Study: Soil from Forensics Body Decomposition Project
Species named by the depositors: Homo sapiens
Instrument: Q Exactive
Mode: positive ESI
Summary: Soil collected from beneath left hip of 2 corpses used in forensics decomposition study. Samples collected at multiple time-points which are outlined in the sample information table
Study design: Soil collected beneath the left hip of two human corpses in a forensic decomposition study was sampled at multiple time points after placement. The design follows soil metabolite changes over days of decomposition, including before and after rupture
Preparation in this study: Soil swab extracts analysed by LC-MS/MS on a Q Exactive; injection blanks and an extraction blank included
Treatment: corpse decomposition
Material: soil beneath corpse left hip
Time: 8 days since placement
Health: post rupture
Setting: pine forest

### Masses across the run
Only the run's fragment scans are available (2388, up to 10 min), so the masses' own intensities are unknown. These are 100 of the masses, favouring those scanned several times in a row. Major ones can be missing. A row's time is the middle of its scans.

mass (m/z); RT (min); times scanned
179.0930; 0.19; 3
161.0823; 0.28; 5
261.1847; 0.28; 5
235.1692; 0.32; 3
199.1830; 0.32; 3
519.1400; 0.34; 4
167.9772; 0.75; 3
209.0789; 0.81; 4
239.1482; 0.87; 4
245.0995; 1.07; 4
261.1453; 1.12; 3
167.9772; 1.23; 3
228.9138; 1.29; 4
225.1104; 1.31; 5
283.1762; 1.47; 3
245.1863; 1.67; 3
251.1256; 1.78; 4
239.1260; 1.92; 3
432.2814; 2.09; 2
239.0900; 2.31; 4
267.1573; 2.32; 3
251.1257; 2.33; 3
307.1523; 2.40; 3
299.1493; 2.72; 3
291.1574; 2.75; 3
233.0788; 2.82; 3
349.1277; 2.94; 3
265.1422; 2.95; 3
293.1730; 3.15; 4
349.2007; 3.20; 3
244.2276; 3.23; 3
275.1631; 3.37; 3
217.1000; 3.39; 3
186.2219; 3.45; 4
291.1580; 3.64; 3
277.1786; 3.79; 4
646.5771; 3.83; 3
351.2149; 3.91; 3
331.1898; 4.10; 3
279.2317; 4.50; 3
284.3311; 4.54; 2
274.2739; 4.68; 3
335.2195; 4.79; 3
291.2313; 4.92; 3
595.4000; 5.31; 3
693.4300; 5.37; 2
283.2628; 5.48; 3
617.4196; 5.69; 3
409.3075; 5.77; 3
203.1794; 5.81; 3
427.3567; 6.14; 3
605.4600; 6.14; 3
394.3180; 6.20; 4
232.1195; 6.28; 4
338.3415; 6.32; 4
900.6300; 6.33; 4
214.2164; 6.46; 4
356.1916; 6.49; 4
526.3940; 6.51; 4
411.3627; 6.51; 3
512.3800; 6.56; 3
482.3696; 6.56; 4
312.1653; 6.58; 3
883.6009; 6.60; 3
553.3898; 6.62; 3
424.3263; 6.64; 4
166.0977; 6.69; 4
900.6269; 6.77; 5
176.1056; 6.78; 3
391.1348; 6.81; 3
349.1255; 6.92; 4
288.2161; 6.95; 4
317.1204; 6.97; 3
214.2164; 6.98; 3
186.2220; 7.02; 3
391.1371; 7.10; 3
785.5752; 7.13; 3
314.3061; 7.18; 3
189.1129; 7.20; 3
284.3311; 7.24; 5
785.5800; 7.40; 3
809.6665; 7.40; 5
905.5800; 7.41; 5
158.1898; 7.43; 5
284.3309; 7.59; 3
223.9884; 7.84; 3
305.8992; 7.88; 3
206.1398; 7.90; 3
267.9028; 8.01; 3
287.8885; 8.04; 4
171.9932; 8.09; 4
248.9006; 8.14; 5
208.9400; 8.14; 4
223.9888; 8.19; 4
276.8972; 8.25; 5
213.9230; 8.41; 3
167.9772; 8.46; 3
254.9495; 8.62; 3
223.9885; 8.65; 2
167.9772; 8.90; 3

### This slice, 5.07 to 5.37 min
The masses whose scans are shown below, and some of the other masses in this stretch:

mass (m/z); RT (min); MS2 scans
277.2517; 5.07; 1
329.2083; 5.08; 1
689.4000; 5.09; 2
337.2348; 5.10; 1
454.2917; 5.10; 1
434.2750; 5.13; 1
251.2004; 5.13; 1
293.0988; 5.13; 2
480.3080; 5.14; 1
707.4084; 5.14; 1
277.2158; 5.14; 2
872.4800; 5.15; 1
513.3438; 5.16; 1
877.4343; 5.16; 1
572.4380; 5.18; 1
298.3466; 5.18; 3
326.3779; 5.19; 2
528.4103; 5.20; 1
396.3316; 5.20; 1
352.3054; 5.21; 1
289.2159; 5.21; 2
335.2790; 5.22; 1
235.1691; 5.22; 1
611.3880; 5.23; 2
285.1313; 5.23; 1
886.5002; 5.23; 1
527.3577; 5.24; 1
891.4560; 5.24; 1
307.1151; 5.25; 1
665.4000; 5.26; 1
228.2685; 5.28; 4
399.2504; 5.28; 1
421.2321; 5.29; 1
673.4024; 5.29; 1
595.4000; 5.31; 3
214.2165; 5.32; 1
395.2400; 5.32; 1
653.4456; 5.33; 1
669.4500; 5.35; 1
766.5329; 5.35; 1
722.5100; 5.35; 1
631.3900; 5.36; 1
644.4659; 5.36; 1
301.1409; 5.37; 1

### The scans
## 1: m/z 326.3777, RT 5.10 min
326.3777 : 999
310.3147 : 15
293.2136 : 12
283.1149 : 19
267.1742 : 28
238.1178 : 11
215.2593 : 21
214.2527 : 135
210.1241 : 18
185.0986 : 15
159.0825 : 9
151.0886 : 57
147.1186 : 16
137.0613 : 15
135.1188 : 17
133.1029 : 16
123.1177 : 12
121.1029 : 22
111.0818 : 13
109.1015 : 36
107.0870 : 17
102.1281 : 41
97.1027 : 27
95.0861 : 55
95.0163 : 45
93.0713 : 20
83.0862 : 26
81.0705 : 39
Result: The ion is C22H48N+. This scan alone may not settle the call.

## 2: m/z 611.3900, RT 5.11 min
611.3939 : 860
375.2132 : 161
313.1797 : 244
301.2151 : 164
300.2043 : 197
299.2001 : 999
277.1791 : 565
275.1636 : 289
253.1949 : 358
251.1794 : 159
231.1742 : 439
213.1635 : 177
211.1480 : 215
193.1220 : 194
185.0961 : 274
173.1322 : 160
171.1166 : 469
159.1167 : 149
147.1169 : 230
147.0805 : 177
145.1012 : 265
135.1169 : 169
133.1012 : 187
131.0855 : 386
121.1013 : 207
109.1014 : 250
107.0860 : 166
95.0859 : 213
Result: Small ions: 173.1322 C13H17+, 171.1166 C13H15+, 159.1167 C12H15+, 147.1169 C11H15+, 145.1012 C11H13+, 135.1169 C10H15+, 133.1012 C10H13+, 131.0855 C10H11+, 109.1014 C8H13+, 107.0860 C8H11+, 95.0859 C7H11+. Candidate ion formulas, none certain: C32H55N2O9+, score 0.24. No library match.

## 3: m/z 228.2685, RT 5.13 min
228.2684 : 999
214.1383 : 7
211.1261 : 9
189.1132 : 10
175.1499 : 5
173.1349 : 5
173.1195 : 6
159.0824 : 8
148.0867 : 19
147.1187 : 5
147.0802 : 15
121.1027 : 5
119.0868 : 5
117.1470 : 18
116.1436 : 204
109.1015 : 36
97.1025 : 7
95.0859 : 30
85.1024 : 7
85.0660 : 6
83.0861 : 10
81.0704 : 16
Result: The ion is C15H34N+. (p = 0.95). Likely class: Organonitrogen compounds. This scan alone may not settle the call.
Fragment ions:
  m/z 228.2684 C15H34N+ precursor
  m/z 116.1436 C7H18N+
  m/z 83.0861 C6H11+

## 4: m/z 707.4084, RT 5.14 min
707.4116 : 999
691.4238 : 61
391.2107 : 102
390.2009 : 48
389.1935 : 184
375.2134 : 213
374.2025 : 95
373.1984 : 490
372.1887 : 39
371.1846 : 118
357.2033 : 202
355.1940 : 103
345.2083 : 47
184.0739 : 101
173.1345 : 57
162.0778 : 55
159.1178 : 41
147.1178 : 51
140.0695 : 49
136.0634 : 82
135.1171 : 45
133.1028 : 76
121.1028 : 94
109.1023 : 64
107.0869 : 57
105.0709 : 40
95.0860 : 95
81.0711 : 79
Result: Ion C40H60NaO9+, likely [M+Na]+ of C40H60O9; structure open. (p = 0.74).
Fragment ions:
  m/z 707.4116 C40H60NaO9+ precursor
  m/z 389.1935 C20H30NaO6+
  m/z 373.1984 C20H30NaO5+
  m/z 357.2033 C20H30NaO4+
  m/z 345.2083 C21H29O4+
  m/z 159.1178 C12H15+
  m/z 147.1178 C11H15+
  m/z 135.1171 C10H15+
  m/z 109.1023 C8H13+
  m/z 105.0709 C8H9+
  m/z 95.0860 C7H11+

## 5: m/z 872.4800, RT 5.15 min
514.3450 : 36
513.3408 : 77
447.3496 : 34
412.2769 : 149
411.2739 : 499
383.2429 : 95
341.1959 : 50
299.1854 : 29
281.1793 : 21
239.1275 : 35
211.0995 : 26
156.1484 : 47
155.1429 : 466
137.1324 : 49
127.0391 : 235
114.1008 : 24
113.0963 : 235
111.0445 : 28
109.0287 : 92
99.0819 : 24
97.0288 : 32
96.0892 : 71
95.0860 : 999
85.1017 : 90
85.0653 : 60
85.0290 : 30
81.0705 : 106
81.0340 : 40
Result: Small ions: 113.0963 C7H13O+, 109.0287 C6H5O2+, 95.0860 C7H11+, 85.1017 C6H13+, 85.0653 C5H9O+, 81.0705 C6H9+. No confident formula. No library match.

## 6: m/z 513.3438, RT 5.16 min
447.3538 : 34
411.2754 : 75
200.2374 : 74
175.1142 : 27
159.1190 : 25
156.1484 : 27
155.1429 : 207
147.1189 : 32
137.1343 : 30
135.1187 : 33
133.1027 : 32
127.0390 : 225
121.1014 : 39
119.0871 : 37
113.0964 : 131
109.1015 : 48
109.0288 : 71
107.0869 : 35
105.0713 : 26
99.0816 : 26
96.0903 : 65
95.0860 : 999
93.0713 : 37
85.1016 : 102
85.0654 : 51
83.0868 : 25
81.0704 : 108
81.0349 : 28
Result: Small ions: 113.0964 C7H13O+, 109.0288 C6H5O2+, 95.0860 C7H11+, 85.1016 C6H13+, 85.0654 C5H9O+, 81.0704 C6H9+. No confident formula. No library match.

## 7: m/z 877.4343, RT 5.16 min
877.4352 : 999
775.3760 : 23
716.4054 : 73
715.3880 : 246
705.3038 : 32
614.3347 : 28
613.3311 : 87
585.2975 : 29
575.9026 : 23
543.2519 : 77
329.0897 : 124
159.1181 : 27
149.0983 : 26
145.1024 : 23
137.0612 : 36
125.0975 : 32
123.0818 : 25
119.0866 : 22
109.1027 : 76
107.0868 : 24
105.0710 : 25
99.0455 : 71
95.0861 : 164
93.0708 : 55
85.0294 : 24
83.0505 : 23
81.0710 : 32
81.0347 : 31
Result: Small ions: 119.0866 C9H11+, 95.0861 C7H11+, 93.0708 C7H9+. No confident formula. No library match.

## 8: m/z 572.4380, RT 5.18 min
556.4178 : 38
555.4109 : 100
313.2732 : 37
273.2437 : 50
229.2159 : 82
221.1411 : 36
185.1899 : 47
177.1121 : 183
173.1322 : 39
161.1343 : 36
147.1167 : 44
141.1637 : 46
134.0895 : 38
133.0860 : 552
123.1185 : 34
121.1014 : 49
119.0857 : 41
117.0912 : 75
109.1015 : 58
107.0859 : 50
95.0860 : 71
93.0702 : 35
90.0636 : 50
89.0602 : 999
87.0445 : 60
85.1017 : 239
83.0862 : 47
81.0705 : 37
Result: Ion C28H62NO10+, likely [M+NH4]+ of C28H58O10; structure open. (p = 0.95).
Structure candidates for C28H58O10 [M+NH4]+, most likely first:
  CCCCCCCCCCOCCOCCOCCOCCOCCOCCOCCOCCOCCO: 0.46
  CC(C)CCCCCCCOCCOCCOCCOCCOCCOCCOCCOCCOCCO: 0.05
  none of these: 0.49
Fragment ions:
  m/z 555.4109 C28H59O10+ (loss of NH3)
  m/z 273.2437 C16H33O3+
  m/z 229.2159 C14H29O2+
  m/z 185.1899 C12H25O+
  m/z 177.1121 C8H17O4+
  m/z 147.1167 C11H15+
  m/z 141.1637 C10H21+
  m/z 133.0860 C6H13O3+
  m/z 119.0857 C9H11+
  m/z 117.0912 C6H13O2+
  m/z 109.1015 C8H13+
  m/z 107.0859 C8H11+
  m/z 95.0860 C7H11+
  m/z 89.0602 C4H9O2+
  m/z 87.0445 C4H7O2+
  m/z 85.1017 C6H13+
  m/z 83.0862 C6H11+

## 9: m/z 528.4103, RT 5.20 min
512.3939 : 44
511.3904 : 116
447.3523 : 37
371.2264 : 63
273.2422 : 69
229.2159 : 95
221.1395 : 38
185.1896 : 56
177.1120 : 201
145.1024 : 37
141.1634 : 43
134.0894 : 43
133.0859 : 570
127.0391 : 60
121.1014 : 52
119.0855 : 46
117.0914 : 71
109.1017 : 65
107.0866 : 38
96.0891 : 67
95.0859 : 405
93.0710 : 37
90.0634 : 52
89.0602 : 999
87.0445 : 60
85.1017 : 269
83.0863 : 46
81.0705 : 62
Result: Ion C26H58NO9+, likely [M+NH4]+ of C26H54O9; structure open. (p = 0.97). Likely class: Organooxygen compounds.
Structure candidates for C26H54O9 [M+NH4]+, most likely first:
  CCCCCCCCCCOCCOCCOCCOCCOCCOCCOCCOCCO: 0.46
  CC(C)CCCCCCCOCCOCCOCCOCCOCCOCCOCCOCCO: 0.05
  none of these: 0.49
Fragment ions:
  m/z 273.2422 C16H33O3+
  m/z 229.2159 C14H29O2+
  m/z 185.1896 C12H25O+
  m/z 177.1120 C8H17O4+
  m/z 141.1634 C10H21+
  m/z 133.0859 C6H13O3+
  m/z 127.0391 C6H7O3+
  m/z 119.0855 C9H11+
  m/z 117.0914 C6H13O2+
  m/z 109.1017 C8H13+
  m/z 95.0859 C7H11+
  m/z 89.0602 C4H9O2+
  m/z 87.0445 C4H7O2+
  m/z 85.1017 C6H13+
  m/z 83.0863 C6H11+
  m/z 81.0705 C6H9+

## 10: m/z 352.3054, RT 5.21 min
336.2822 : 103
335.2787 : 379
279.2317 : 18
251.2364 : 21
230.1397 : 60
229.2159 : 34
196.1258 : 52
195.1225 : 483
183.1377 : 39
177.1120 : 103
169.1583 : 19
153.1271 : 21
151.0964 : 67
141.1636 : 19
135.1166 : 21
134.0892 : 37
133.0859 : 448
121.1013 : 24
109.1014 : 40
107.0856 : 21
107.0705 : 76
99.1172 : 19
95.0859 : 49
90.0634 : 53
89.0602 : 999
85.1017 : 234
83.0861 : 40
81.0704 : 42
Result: Ion C18H42NO5+, likely [M+NH4]+ of C18H38O5; structure open. (p = 0.97). Likely class: Organooxygen compounds.
Structure candidates for C18H38O5 [M+NH4]+, most likely first:
  2-[2-[2-(2-decoxyethoxy)ethoxy]ethoxy]ethanol, CCCCCCCCCCOCCOCCOCCOCCO: 0.37
  2-[2-[2-[2-(8-methylnonoxy)ethoxy]ethoxy]ethoxy]ethanol, CC(C)CCCCCCCOCCOCCOCCOCCO: 0.05
  none of these: 0.58
Fragment ions:
  m/z 335.2787 C18H39O5+ (loss of NH3)
  m/z 195.1225 C8H19O5+
  m/z 151.0964 C6H15O4+
  m/z 109.1014 C8H13+
  m/z 107.0705 C4H11O3+
  m/z 95.0859 C7H11+
  m/z 85.1017 C6H13+
  m/z 83.0861 C6H11+
  m/z 81.0704 C6H9+

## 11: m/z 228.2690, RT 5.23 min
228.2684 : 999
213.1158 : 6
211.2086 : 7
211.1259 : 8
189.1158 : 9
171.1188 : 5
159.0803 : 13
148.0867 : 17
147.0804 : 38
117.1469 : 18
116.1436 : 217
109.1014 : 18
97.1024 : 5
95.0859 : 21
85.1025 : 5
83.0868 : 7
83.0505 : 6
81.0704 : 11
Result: The ion is C15H34N+. This scan alone may not settle the call. (p = 0.96).
Fragment ions:
  m/z 228.2684 C15H34N+ precursor
  m/z 116.1436 C7H18N+

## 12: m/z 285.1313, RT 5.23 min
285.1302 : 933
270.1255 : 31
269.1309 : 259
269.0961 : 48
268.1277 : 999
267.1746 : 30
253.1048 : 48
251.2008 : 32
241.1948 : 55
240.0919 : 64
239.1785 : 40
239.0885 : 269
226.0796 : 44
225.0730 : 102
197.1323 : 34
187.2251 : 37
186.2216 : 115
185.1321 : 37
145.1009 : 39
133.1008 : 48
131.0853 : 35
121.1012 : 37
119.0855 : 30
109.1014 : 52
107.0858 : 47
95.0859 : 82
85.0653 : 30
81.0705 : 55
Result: Small ions: 109.1014 C8H13+, 95.0859 C7H11+, 81.0705 C6H9+. Candidate ion formulas, none certain: C18H21OS+, score 0.24. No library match.

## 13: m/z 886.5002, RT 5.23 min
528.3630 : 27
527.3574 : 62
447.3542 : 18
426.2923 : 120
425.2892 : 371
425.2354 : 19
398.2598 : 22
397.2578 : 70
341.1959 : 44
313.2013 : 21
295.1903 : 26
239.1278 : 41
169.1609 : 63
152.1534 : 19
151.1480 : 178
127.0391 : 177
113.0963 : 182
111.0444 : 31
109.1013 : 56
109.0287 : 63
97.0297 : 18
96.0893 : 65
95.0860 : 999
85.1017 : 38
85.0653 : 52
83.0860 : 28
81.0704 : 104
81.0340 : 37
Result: Ion formula probably C41H76NO19+. (p = 0.58).
Structure candidates for C41H72O19 [M+NH4]+, most likely first:
  CCCCCCCCCC(=O)OC1C(COC2OC(CO)C(O)C(O)C2O)OC(OC2C(O)C(O)OC(CO)C2O)C(OC(=O)CCCCCCC)C1OC(=O)C(C)CC: 0.22
  CCC(C)CCCCCCC(=O)OC1C(COC2OC(CO)C(O)C(O)C2O)OC(OC2OC(CO)C(O)C(O)C2O)C(OC(=O)CCC(C)CC)C1OC(=O)C(C)CC: 0.15
  CCCC(O)CCCCCCCCCCCC(=O)OC1C(OC2C(O)OC(COC(C)=O)C(O)C2O)OC(C)C(OC(=O)C(C)C(C)O)C1OC1OC(C)C(O)C(O)C1O: 0.07
  CCCCCC(O)CCCCCCCCCC(=O)OC1C(OC2C(O)OC(COC(C)=O)C(O)C2O)OC(C)C(OC(=O)C(C)C(C)O)C1OC1OC(C)C(O)C(O)C1O: 0.05
  none of these: 0.51
Fragment ions:
  m/z 527.3574 C29H51O8+
  m/z 425.2892 C24H41O6+
  m/z 397.2578 C22H37O6+
  m/z 341.1959 C18H29O6+
  m/z 239.1278 C13H19O4+
  m/z 151.1480 C11H19+
  m/z 127.0391 C6H7O3+
  m/z 113.0963 C7H13O+
  m/z 109.1013 C8H13+
  m/z 109.0287 C6H5O2+
  m/z 95.0860 C7H11+
  m/z 85.0653 C5H9O+
  m/z 81.0704 C6H9+

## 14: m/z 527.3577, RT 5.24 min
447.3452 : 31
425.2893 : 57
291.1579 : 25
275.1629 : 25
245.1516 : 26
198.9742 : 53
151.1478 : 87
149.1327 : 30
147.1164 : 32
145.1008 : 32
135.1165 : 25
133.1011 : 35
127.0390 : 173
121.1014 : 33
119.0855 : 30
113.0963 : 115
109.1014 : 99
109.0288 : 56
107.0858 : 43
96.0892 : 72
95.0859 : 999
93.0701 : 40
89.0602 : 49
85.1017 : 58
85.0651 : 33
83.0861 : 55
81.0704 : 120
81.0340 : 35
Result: Ion formula probably C29H51O8+. This scan alone may not settle the call. (p = 0.74).
Fragment ions:
  m/z 425.2893 C24H41O6+
  m/z 151.1478 C11H19+
  m/z 127.0390 C6H7O3+
  m/z 113.0963 C7H13O+
  m/z 109.1014 C8H13+
  m/z 109.0288 C6H5O2+
  m/z 107.0858 C8H11+
  m/z 95.0859 C7H11+
  m/z 85.1017 C6H13+
  m/z 83.0861 C6H11+
  m/z 81.0704 C6H9+

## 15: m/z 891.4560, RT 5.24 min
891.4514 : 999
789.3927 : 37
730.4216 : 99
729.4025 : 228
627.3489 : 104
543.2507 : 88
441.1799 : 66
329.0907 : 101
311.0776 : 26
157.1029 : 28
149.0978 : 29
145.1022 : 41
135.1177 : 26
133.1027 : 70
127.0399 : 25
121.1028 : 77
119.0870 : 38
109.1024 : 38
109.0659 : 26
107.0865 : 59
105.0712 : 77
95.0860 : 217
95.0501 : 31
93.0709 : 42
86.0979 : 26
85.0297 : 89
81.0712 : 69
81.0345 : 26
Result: Mass differences fit C6H10O5 to 729.4025. Small ions: 145.1022 C11H13+, 135.1177 C10H15+, 127.0399 C6H7O3+, 107.0865 C8H11+, 95.0860 C7H11+, 95.0501 C6H7O+, 81.0345 C5H5O+. No confident formula. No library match.

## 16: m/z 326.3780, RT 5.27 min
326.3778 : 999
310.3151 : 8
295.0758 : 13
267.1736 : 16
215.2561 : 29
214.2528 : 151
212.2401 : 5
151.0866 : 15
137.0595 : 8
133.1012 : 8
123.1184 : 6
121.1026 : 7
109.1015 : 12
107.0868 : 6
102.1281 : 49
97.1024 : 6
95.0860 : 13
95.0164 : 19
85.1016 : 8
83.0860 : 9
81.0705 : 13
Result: Candidate ion formulas, none certain: C22H48N+, score 0.57. Under C22H48N+: fragments: 214.2528 C14H32N+, 102.1281 C6H16N+, 97.1024 C7H13+, 85.1016 C6H13+, 83.0860 C6H11+. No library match.

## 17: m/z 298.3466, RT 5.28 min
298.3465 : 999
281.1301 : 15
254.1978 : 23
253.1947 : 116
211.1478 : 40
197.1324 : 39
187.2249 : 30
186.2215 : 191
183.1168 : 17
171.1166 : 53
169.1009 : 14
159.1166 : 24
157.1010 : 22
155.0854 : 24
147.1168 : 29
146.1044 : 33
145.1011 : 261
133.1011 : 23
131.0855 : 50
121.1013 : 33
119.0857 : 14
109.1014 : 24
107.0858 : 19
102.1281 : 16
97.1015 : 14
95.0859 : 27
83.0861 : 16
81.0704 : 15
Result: Ion formula probably C20H44N+.

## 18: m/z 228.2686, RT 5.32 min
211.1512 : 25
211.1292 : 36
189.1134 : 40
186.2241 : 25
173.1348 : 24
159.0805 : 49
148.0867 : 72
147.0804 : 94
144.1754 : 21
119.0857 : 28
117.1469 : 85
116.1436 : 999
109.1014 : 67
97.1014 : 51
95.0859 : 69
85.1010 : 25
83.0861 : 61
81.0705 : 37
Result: Candidate ion formulas, none certain: C15H34N+, score 0.69. Under C15H34N+: assigned product ions: 116.1436 C7H18N+, 97.1014 C7H13+, 83.0861 C6H11+. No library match.

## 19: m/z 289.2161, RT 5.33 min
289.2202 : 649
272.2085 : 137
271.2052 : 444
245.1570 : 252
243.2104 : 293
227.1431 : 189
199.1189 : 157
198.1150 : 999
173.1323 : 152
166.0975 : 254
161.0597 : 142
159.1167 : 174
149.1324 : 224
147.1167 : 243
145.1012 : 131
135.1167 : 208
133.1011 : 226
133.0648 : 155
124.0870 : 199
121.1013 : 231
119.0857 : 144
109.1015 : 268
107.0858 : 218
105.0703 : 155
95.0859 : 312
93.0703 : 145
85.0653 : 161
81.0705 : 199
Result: The ion is C19H29O2+. (p = 0.99).
Fragment ions:
  m/z 289.2202 C19H29O2+ precursor
  m/z 271.2052 C19H27O+ (loss of H2O)
  m/z 243.2104 C18H27+ (loss of CH2O2)
  m/z 227.1431 C16H19O+
  m/z 173.1323 C13H17+
  m/z 161.0597 C10H9O2+
  m/z 159.1167 C12H15+
  m/z 149.1324 C11H17+
  m/z 147.1167 C11H15+
  m/z 145.1012 C11H13+
  m/z 135.1167 C10H15+
  m/z 133.1011 C10H13+
  m/z 133.0648 C9H9O+
  m/z 119.0857 C9H11+
  m/z 109.1015 C8H13+
  m/z 107.0858 C8H11+
  m/z 105.0703 C8H9+
  m/z 95.0859 C7H11+
  m/z 93.0703 C7H9+
  m/z 85.0653 C5H9O+
  m/z 81.0705 C6H9+

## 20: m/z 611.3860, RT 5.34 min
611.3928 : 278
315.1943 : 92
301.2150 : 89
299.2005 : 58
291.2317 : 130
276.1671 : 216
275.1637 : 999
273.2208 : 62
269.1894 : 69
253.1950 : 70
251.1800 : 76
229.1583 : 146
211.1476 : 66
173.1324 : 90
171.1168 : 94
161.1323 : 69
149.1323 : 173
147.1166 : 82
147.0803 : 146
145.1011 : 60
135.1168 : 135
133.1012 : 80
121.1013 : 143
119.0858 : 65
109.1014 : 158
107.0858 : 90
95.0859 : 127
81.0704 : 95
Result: Small ions: 173.1324 C13H17+, 171.1168 C13H15+, 161.1323 C12H17+, 149.1323 C11H17+, 147.1166 C11H15+, 145.1011 C11H13+, 135.1168 C10H15+, 133.1012 C10H13+, 119.0858 C9H11+, 109.1014 C8H13+, 107.0858 C8H11+, 95.0859 C7H11+, 81.0704 C6H9+. No confident formula. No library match.

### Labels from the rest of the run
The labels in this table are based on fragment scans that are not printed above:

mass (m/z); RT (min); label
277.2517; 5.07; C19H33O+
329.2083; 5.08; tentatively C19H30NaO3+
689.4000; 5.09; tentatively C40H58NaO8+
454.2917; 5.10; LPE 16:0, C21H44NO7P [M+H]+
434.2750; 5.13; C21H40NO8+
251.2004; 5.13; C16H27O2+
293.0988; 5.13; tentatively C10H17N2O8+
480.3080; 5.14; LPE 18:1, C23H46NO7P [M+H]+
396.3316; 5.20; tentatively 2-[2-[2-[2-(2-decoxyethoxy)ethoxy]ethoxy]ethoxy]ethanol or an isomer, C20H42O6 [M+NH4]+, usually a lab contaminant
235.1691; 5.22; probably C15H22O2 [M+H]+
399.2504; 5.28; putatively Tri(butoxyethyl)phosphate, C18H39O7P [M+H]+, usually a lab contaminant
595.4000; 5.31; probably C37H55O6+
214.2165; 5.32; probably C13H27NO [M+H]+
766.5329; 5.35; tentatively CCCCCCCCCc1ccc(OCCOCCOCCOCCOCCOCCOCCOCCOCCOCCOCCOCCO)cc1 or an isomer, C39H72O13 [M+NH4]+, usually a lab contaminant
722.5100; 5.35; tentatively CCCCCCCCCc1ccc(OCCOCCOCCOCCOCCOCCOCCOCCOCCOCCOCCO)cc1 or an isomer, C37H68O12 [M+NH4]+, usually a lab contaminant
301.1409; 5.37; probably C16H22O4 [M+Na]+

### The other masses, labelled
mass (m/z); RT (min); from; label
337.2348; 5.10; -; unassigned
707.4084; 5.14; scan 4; probably C40H60O9 [M+Na]+
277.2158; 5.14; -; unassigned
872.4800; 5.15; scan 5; unassigned
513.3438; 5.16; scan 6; unassigned
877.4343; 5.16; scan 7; unassigned
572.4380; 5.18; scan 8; probably C28H58O10 [M+NH4]+
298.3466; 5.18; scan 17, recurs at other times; tentatively C20H44N+ (perhaps background, or a peak's tail)
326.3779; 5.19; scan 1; probably C22H48N+
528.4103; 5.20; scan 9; probably C26H54O9 [M+NH4]+
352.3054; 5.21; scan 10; probably C18H38O5 [M+NH4]+
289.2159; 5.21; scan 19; C19H29O2+
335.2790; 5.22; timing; probably [M+H]+ of the molecule that gives 352.3054 (C18H38O5)
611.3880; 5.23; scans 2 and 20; unassigned
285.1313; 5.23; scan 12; unassigned
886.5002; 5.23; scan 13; tentatively C41H76NO19+
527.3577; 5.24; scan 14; tentatively C29H51O8+
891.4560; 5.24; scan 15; unassigned
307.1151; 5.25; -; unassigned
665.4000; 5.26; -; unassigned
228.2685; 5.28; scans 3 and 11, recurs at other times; probably C15H34N+ (perhaps background, or a peak's tail)
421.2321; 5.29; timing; probably [M+Na]+ of the molecule that gives 399.2504 (putatively Tri(butoxyethyl)phosphate), usually a lab contaminant
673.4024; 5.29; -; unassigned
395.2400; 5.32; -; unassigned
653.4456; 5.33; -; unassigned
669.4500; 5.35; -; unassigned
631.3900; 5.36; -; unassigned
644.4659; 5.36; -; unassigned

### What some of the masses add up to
- At 5.21 min, 2 masses probably come from one molecule, C18H38O5: 352.3054 [M+NH4]+ and 335.2790 [M+H]+.
- At 5.28 min, 2 masses probably come from one molecule, putatively Tri(butoxyethyl)phosphate (C18H39O7P), usually a lab contaminant: 399.2504 [M+H]+ and 421.2321 [M+Na]+.